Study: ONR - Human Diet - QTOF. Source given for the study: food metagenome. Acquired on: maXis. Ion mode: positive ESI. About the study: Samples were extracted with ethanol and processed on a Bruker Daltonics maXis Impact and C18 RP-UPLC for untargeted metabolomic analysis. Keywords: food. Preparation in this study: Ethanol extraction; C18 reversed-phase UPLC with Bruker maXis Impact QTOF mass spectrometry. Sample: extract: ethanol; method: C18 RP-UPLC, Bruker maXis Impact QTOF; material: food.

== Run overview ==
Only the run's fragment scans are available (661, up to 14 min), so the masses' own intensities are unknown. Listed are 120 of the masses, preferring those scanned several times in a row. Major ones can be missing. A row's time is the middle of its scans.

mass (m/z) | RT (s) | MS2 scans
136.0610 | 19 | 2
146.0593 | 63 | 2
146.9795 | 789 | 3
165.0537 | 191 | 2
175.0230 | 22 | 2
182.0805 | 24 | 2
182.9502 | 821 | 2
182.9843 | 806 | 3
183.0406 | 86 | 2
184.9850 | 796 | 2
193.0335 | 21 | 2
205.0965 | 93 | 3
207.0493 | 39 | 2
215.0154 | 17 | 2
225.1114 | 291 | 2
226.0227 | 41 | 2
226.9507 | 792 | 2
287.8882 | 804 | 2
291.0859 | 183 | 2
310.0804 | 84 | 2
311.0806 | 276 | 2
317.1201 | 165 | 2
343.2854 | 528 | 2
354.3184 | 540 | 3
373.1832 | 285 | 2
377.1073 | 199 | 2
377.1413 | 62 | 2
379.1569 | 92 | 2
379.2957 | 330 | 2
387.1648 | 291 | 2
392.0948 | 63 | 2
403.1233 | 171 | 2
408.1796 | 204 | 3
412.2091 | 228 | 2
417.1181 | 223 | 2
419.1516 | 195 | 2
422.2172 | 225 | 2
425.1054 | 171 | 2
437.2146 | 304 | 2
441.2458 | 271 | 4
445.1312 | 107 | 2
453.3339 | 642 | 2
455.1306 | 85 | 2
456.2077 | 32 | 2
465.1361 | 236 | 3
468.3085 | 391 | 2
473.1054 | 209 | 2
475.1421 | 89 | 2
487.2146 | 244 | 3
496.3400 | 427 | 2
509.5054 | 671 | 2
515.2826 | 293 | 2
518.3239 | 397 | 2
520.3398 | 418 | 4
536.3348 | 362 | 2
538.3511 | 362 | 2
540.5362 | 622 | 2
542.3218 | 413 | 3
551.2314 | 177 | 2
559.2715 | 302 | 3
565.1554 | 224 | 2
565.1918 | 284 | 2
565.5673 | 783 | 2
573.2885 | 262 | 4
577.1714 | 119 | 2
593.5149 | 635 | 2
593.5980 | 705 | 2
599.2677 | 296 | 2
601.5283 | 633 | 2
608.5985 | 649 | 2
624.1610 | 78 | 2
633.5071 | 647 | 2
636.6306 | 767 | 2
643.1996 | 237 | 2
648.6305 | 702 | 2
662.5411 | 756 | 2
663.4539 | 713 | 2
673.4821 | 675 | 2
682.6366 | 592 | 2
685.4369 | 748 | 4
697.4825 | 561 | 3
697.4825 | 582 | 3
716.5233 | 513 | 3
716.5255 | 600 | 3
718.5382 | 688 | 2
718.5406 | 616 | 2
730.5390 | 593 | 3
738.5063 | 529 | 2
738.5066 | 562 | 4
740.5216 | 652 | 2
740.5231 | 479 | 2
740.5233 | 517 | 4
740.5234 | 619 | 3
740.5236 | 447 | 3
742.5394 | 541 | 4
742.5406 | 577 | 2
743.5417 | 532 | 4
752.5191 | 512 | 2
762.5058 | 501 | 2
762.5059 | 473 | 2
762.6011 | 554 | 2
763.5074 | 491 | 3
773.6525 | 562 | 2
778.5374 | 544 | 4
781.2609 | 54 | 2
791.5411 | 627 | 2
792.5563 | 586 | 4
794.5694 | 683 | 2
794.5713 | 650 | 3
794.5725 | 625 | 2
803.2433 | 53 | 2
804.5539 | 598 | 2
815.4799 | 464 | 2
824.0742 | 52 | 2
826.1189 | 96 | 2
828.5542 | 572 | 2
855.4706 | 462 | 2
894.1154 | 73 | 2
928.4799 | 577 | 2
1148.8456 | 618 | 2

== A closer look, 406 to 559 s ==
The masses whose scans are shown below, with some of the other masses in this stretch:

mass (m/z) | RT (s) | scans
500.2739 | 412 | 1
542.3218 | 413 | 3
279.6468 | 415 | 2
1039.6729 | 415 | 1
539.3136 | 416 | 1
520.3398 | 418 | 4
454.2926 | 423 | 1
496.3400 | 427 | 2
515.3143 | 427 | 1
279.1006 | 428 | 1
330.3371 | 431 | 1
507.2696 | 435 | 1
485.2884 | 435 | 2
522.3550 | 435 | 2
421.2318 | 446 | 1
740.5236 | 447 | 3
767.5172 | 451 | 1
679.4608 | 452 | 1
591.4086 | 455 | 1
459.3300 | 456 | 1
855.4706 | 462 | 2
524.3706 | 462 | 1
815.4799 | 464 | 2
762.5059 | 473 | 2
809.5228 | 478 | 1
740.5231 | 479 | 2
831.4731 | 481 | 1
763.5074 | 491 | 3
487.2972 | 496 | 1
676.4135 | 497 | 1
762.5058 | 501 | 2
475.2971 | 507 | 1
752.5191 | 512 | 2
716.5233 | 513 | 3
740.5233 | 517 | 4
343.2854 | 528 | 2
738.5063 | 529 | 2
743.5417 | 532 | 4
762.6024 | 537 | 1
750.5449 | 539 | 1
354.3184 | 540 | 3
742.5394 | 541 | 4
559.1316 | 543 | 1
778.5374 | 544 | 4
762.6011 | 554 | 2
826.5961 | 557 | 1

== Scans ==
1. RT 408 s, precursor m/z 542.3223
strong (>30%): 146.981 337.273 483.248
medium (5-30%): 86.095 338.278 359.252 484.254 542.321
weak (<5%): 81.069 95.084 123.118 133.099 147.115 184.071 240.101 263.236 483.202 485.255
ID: C26H50NNaO7P+; most likely C26H50NO7P as [M+Na]+. No structure assigned. Estimated probability 0.99.
Assigned peaks:
- 81.069 = C6H9+
- 86.095 = C5H12N+
- 146.981 = C2H5NaO4P+
- 359.252 = C21H36NaO3+
- 483.248 = C23H41NaO7P+
- 542.321 = C26H50NNaO7P+ precursor

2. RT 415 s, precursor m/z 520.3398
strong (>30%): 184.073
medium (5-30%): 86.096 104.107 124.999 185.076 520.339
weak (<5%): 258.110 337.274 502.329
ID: Appears at about the same time as scan 1, and the two masses fit one molecule, C26H50NO7P, as [M+Na]+ there and [M+H]+ here. Lipid: LPC 18:2 (C26H50NO7P, [M+H]+).
Assigned peaks:
- 86.096 = C5H12N+
- 104.107 = C5H14NO+
- 124.999 = C2H6O4P+
- 184.073 = C5H15NO4P+
- 502.329 = C26H49NO6P+
- 520.339 = C26H51NO7P+ precursor

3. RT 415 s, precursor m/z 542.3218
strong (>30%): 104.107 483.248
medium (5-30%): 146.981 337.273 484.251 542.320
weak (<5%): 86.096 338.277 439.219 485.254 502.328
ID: Appears at about the same time as scan 2, and together they fit one molecule, C26H50NO7P, as [M+H]+ there and [M+Na]+ here. That would make the ion C26H50NNaO7P+.
Assigned peaks:
- 86.096 = C5H12N+
- 104.107 = C5H14NO+
- 146.981 = C2H5NaO4P+
- 483.248 = C23H41NaO7P+
- 542.320 = C26H50NNaO7P+ precursor

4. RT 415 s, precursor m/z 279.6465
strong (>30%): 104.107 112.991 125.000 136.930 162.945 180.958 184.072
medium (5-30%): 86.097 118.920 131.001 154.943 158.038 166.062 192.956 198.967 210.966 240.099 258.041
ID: Unassigned.

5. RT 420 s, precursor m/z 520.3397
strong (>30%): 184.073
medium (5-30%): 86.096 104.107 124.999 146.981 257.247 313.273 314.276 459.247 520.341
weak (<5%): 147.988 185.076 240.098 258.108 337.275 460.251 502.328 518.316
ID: Elutes with scan 1, and together they fit one molecule, C26H50NO7P, as [M+Na]+ there and [M+H]+ here. Tentatively the lipid LPC 18:2 (C26H50NO7P, [M+H]+). Estimated probability 0.54.
Assigned peaks:
- 86.096 = C5H12N+
- 104.107 = C5H14NO+
- 124.999 = C2H6O4P+
- 184.073 = C5H15NO4P+
- 257.247 = C16H33O2+
- 258.108 = C8H21NO6P+
- 313.273 = C19H37O3+
- 502.328 = C26H49NO6P+
- 520.341 = C26H51NO7P+ precursor

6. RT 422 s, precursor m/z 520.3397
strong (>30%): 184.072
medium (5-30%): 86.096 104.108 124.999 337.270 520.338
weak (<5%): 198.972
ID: This mass peaks at the same time as that of scan 1, and the two masses fit one molecule, C26H50NO7P, as [M+Na]+ there and [M+H]+ here. Likely the lipid LPC 18:2 (C26H50NO7P, [M+H]+). Estimated probability 0.82.
Assigned peaks:
- 86.096 = C5H12N+
- 104.108 = C5H14NO+
- 124.999 = C2H6O4P+
- 184.072 = C5H15NO4P+
- 337.270 = C21H37O3+
- 520.338 = C26H51NO7P+ precursor

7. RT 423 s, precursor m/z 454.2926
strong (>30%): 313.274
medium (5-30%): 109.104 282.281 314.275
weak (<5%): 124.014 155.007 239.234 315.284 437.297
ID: Lipid: LPE 16:0 (C21H44NO7P, [M+H]+).
Assigned peaks:
- 124.014 = C2H7NO3P+
- 239.234 = C16H31O+
- 282.281 = C18H36NO+
- 313.274 = C19H37O3+

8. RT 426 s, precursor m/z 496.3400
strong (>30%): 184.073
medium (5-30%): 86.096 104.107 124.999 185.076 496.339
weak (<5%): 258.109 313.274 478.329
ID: Fragments are those of a lysophosphatidylcholine. Mass fits LPC 16:0, C24H50NO7P, as [M+H]+.
Assigned peaks:
- 86.096 = C5H12N+
- 104.107 = C5H14NO+
- 124.999 = C2H6O4P+
- 184.073 = C5H15NO4P+
- 313.274 = C19H37O3+
- 496.339 = C24H51NO7P+ precursor

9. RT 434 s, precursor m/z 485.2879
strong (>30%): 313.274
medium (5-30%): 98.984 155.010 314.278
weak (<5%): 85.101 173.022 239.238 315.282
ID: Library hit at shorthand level: LPG 16:0 | C22H45O9P | [M+H]+.
Assigned peaks:
- 155.010 = C3H8O5P+
- 239.238 = C16H31O+
- 313.274 = C19H37O3+

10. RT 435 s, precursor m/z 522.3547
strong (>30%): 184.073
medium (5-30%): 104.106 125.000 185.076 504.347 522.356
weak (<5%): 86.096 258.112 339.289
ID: lysophosphatidylcholine; LPC 18:1; C26H52NO7P; [M+H]+. The chain is known only by its carbons and double bonds.
Assigned peaks:
- 86.096 = C5H12N+
- 104.106 = C5H14NO+
- 125.000 = C2H6O4P+
- 184.073 = C5H15NO4P+
- 504.347 = C26H51NO6P+
- 522.356 = C26H53NO7P+ precursor

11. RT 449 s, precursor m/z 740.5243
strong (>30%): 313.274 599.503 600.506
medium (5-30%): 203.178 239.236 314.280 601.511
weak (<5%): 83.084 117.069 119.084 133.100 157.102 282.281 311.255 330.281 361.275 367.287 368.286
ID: Fragments are those of a phosphatidylethanolamine. Mass fits PE 36:4, C41H74NO8P, as [M+H]+.
Assigned peaks:
- 83.084 = C6H11+
- 117.069 = C9H9+
- 203.178 = C15H23+
- 239.236 = C16H31O+
- 313.274 = C19H37O3+
- 330.281 = C22H36NO+
- 599.503 = C39H67O4+

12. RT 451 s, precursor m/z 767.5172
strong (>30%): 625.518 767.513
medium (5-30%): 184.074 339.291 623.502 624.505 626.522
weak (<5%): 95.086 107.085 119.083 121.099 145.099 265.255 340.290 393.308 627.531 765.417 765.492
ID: Fragments with one fitting formula: 107.085 C8H11+, 95.086 C7H11+.

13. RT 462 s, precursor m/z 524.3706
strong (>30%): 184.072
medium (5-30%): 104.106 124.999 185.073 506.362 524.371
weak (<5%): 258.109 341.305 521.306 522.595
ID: [M+H]+ of LPC 18:0, C26H54NO7P (rule-based lipid annotation).
Assigned peaks:
- 104.106 = C5H14NO+
- 124.999 = C2H6O4P+
- 184.072 = C5H15NO4P+
- 341.305 = C21H41O3+
- 506.362 = C26H53NO6P+
- 524.371 = C26H55NO7P+ precursor

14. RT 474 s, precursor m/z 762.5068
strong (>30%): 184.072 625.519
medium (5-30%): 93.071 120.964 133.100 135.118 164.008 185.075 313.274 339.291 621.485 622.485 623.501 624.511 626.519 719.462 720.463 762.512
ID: Ion formula probably C41H74NNaO8P+. Estimated probability 0.85. Likely class: Glycerophospholipids. This ion alone may not settle the call.
Assigned peaks:
- 93.071 = C7H9+
- 133.100 = C10H13+
- 135.118 = C10H15+
- 164.008 = C2H8NNaO4P+
- 313.274 = C19H37O3+
- 625.519 = C39H70NaO4+
- 719.462 = C39H69NaO8P+

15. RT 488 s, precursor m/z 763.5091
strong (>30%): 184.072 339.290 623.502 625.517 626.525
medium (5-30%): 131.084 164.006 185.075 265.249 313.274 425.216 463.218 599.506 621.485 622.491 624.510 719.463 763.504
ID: Precursor loses C2H8NO4P to 622.491.

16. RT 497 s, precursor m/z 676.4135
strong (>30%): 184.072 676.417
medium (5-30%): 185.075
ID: C34H63NO10P+; most likely C34H62NO10P as [M+H]+. No structure assigned. Estimated probability 0.72.
Assigned peaks:
- 184.072 = C5H15NO4P+
- 676.417 = C34H63NO10P+ precursor

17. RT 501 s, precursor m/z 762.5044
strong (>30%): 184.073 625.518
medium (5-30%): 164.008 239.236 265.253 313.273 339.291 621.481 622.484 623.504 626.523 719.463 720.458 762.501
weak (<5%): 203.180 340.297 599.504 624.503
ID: Ion formula probably C41H74NNaO8P+. Estimated probability 0.87. Likely class: Glycerophospholipids. This scan alone may not settle the call.
Assigned peaks:
- 164.008 = C2H8NNaO4P+
- 203.180 = C15H23+
- 239.236 = C16H31O+
- 265.253 = C18H33O+
- 313.273 = C19H37O3+
- 621.481 = C39H66NaO4+
- 625.518 = C39H70NaO4+
- 719.463 = C39H69NaO8P+
- 720.458 = C38H68NNaO8P+
- 762.501 = C41H74NNaO8P+ precursor

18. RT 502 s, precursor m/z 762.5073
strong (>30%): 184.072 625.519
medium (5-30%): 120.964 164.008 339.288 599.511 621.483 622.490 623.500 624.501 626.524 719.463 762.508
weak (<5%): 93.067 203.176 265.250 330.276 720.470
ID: Ion formula probably C41H74NNaO8P+. This scan alone may not settle the call. Estimated probability 0.86.
Assigned peaks:
- 164.008 = C2H8NNaO4P+
- 599.511 = C36H72O4P+
- 625.519 = C39H70NaO4+
- 719.463 = C39H69NaO8P+
- 762.508 = C41H74NNaO8P+ precursor

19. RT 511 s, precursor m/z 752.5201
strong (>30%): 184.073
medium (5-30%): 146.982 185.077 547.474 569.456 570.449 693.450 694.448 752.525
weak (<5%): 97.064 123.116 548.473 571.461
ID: Ion formula probably C42H75NO8P+. Estimated probability 0.50.
Assigned peaks:
- 184.073 = C5H15NO4P+
- 547.474 = C35H63O4+
- 548.473 = C31H67NO4P+
- 693.450 = C39H66O8P+
- 694.448 = C38H65NO8P+
- 752.525 = C42H75NO8P+ precursor

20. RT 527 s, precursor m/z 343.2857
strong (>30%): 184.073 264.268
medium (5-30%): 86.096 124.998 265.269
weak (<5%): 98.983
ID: Fragments with one fitting formula: 86.096 C5H12N+. Formula candidates: C21H35N4+, score 0.09.

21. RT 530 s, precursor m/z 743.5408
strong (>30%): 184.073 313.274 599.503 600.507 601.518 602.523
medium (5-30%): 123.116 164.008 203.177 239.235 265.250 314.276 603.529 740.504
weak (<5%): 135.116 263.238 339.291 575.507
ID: Ion formula probably C41H77NO8P+. The selected precursor is its M+1 isotope peak. Estimated probability 0.64.

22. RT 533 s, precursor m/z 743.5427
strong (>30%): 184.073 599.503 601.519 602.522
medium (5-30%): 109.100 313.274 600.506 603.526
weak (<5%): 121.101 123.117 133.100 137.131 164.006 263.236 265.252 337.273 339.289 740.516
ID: Ion formula probably C41H77NO8P+. Estimated probability 0.85. Likely class: Glycerophospholipids. The selected precursor is its M+1 isotope peak.

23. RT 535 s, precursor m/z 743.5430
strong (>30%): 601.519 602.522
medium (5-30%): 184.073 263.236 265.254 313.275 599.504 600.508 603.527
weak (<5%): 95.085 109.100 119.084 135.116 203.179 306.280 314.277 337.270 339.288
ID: Ion formula probably C41H77NO8P+. The selected precursor is its M+1 isotope peak. Estimated probability 0.90.

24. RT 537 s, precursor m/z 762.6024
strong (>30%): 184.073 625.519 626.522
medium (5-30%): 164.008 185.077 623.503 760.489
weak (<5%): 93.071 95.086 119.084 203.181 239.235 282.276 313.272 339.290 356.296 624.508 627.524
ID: Ion formula probably C42H85NO8P+. Estimated probability 0.58.
Assigned peaks:
- 184.073 = C5H15NO4P+
- 239.235 = C16H31O+
- 313.272 = C19H37O3+
- 623.503 = C34H72O7P+

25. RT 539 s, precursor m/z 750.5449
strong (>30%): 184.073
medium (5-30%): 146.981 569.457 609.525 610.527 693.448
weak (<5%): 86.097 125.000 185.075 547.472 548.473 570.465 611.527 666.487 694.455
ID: Ion formula probably C41H78NNaO7P+. This ion alone may not settle the call. Estimated probability 0.68.
Assigned peaks:
- 146.981 = C2H5NaO4P+

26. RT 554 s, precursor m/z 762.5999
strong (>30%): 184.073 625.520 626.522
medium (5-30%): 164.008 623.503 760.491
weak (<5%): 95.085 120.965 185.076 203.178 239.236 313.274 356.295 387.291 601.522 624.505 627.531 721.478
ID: Ion formula probably C42H85NO8P+. Estimated probability 0.58.
Assigned peaks:
- 184.073 = C5H15NO4P+
- 239.236 = C16H31O+
- 313.274 = C19H37O3+
- 623.503 = C34H72O7P+

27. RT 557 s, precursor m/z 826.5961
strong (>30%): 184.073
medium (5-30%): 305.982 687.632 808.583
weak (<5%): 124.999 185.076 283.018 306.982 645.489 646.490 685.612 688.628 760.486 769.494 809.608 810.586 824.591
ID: C46H85NO9P+; most likely C46H84NO9P as [M+H]+. No structure assigned. Estimated probability 0.80. Likely class: Glycerophospholipids.
Assigned peaks:
- 184.073 = C5H15NO4P+
- 808.583 = C46H83NO8P+

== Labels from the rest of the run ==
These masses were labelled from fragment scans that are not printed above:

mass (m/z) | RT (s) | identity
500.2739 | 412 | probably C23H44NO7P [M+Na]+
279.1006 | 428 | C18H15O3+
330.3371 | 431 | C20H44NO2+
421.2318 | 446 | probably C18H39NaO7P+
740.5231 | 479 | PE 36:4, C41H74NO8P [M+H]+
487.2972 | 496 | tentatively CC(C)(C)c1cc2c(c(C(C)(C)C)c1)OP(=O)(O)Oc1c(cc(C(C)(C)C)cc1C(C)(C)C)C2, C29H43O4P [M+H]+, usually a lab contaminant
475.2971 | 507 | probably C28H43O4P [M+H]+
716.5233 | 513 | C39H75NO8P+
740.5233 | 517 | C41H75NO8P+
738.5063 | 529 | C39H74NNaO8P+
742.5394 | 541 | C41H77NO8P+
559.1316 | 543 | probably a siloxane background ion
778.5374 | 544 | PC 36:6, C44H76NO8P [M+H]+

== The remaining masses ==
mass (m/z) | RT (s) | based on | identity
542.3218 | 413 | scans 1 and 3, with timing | probably [M+Na]+ of the molecule that gives 520.3398 (LPC 18:2)
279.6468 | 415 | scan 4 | unknown
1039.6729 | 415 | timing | probably [2M+H]+ of the molecule that gives 520.3398 (LPC 18:2)
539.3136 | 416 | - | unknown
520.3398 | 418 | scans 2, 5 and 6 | LPC 18:2, C26H50NO7P [M+H]+
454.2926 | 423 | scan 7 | LPE 16:0, C21H44NO7P [M+H]+
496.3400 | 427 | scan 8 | LPC 16:0, C24H50NO7P [M+H]+
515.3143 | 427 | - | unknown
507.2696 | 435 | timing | probably [M+Na]+ of the molecule that gives 485.2884 (putatively LPG 16:0)
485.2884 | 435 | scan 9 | putatively LPG 16:0, C22H45O9P [M+H]+
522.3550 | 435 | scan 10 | LPC 18:1, C26H52NO7P [M+H]+
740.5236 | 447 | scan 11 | PE 36:4, C41H74NO8P [M+H]+
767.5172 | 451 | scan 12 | unknown
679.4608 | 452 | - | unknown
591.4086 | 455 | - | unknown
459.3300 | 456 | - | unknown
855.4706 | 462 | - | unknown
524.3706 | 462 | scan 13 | LPC 18:0, C26H54NO7P [M+H]+
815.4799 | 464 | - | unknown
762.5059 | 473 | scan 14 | tentatively C41H74NNaO8P+
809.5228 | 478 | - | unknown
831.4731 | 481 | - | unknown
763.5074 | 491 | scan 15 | unknown
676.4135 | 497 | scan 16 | probably C34H62NO10P [M+H]+
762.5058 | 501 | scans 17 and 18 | tentatively C41H74NNaO8P+
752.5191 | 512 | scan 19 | tentatively C42H75NO8P+
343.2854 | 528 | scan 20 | unknown
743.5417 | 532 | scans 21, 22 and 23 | perhaps an isotope peak of C41H77NO8P+
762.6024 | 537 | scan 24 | tentatively C42H85NO8P+
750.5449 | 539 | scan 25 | tentatively C41H78NNaO7P+
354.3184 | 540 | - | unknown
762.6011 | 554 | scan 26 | tentatively C42H85NO8P+
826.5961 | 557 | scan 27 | probably C46H84NO9P [M+H]+

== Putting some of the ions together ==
- At 418 s, 3 masses probably come from one molecule, LPC 18:2 (C26H50NO7P): 520.3398 [M+H]+, 542.3218 [M+Na]+ and 1039.6729 [2M+H]+.
- At 435 s, 2 masses probably come from one molecule, putatively LPG 16:0 (C22H45O9P): 485.2884 [M+H]+ and 507.2696 [M+Na]+.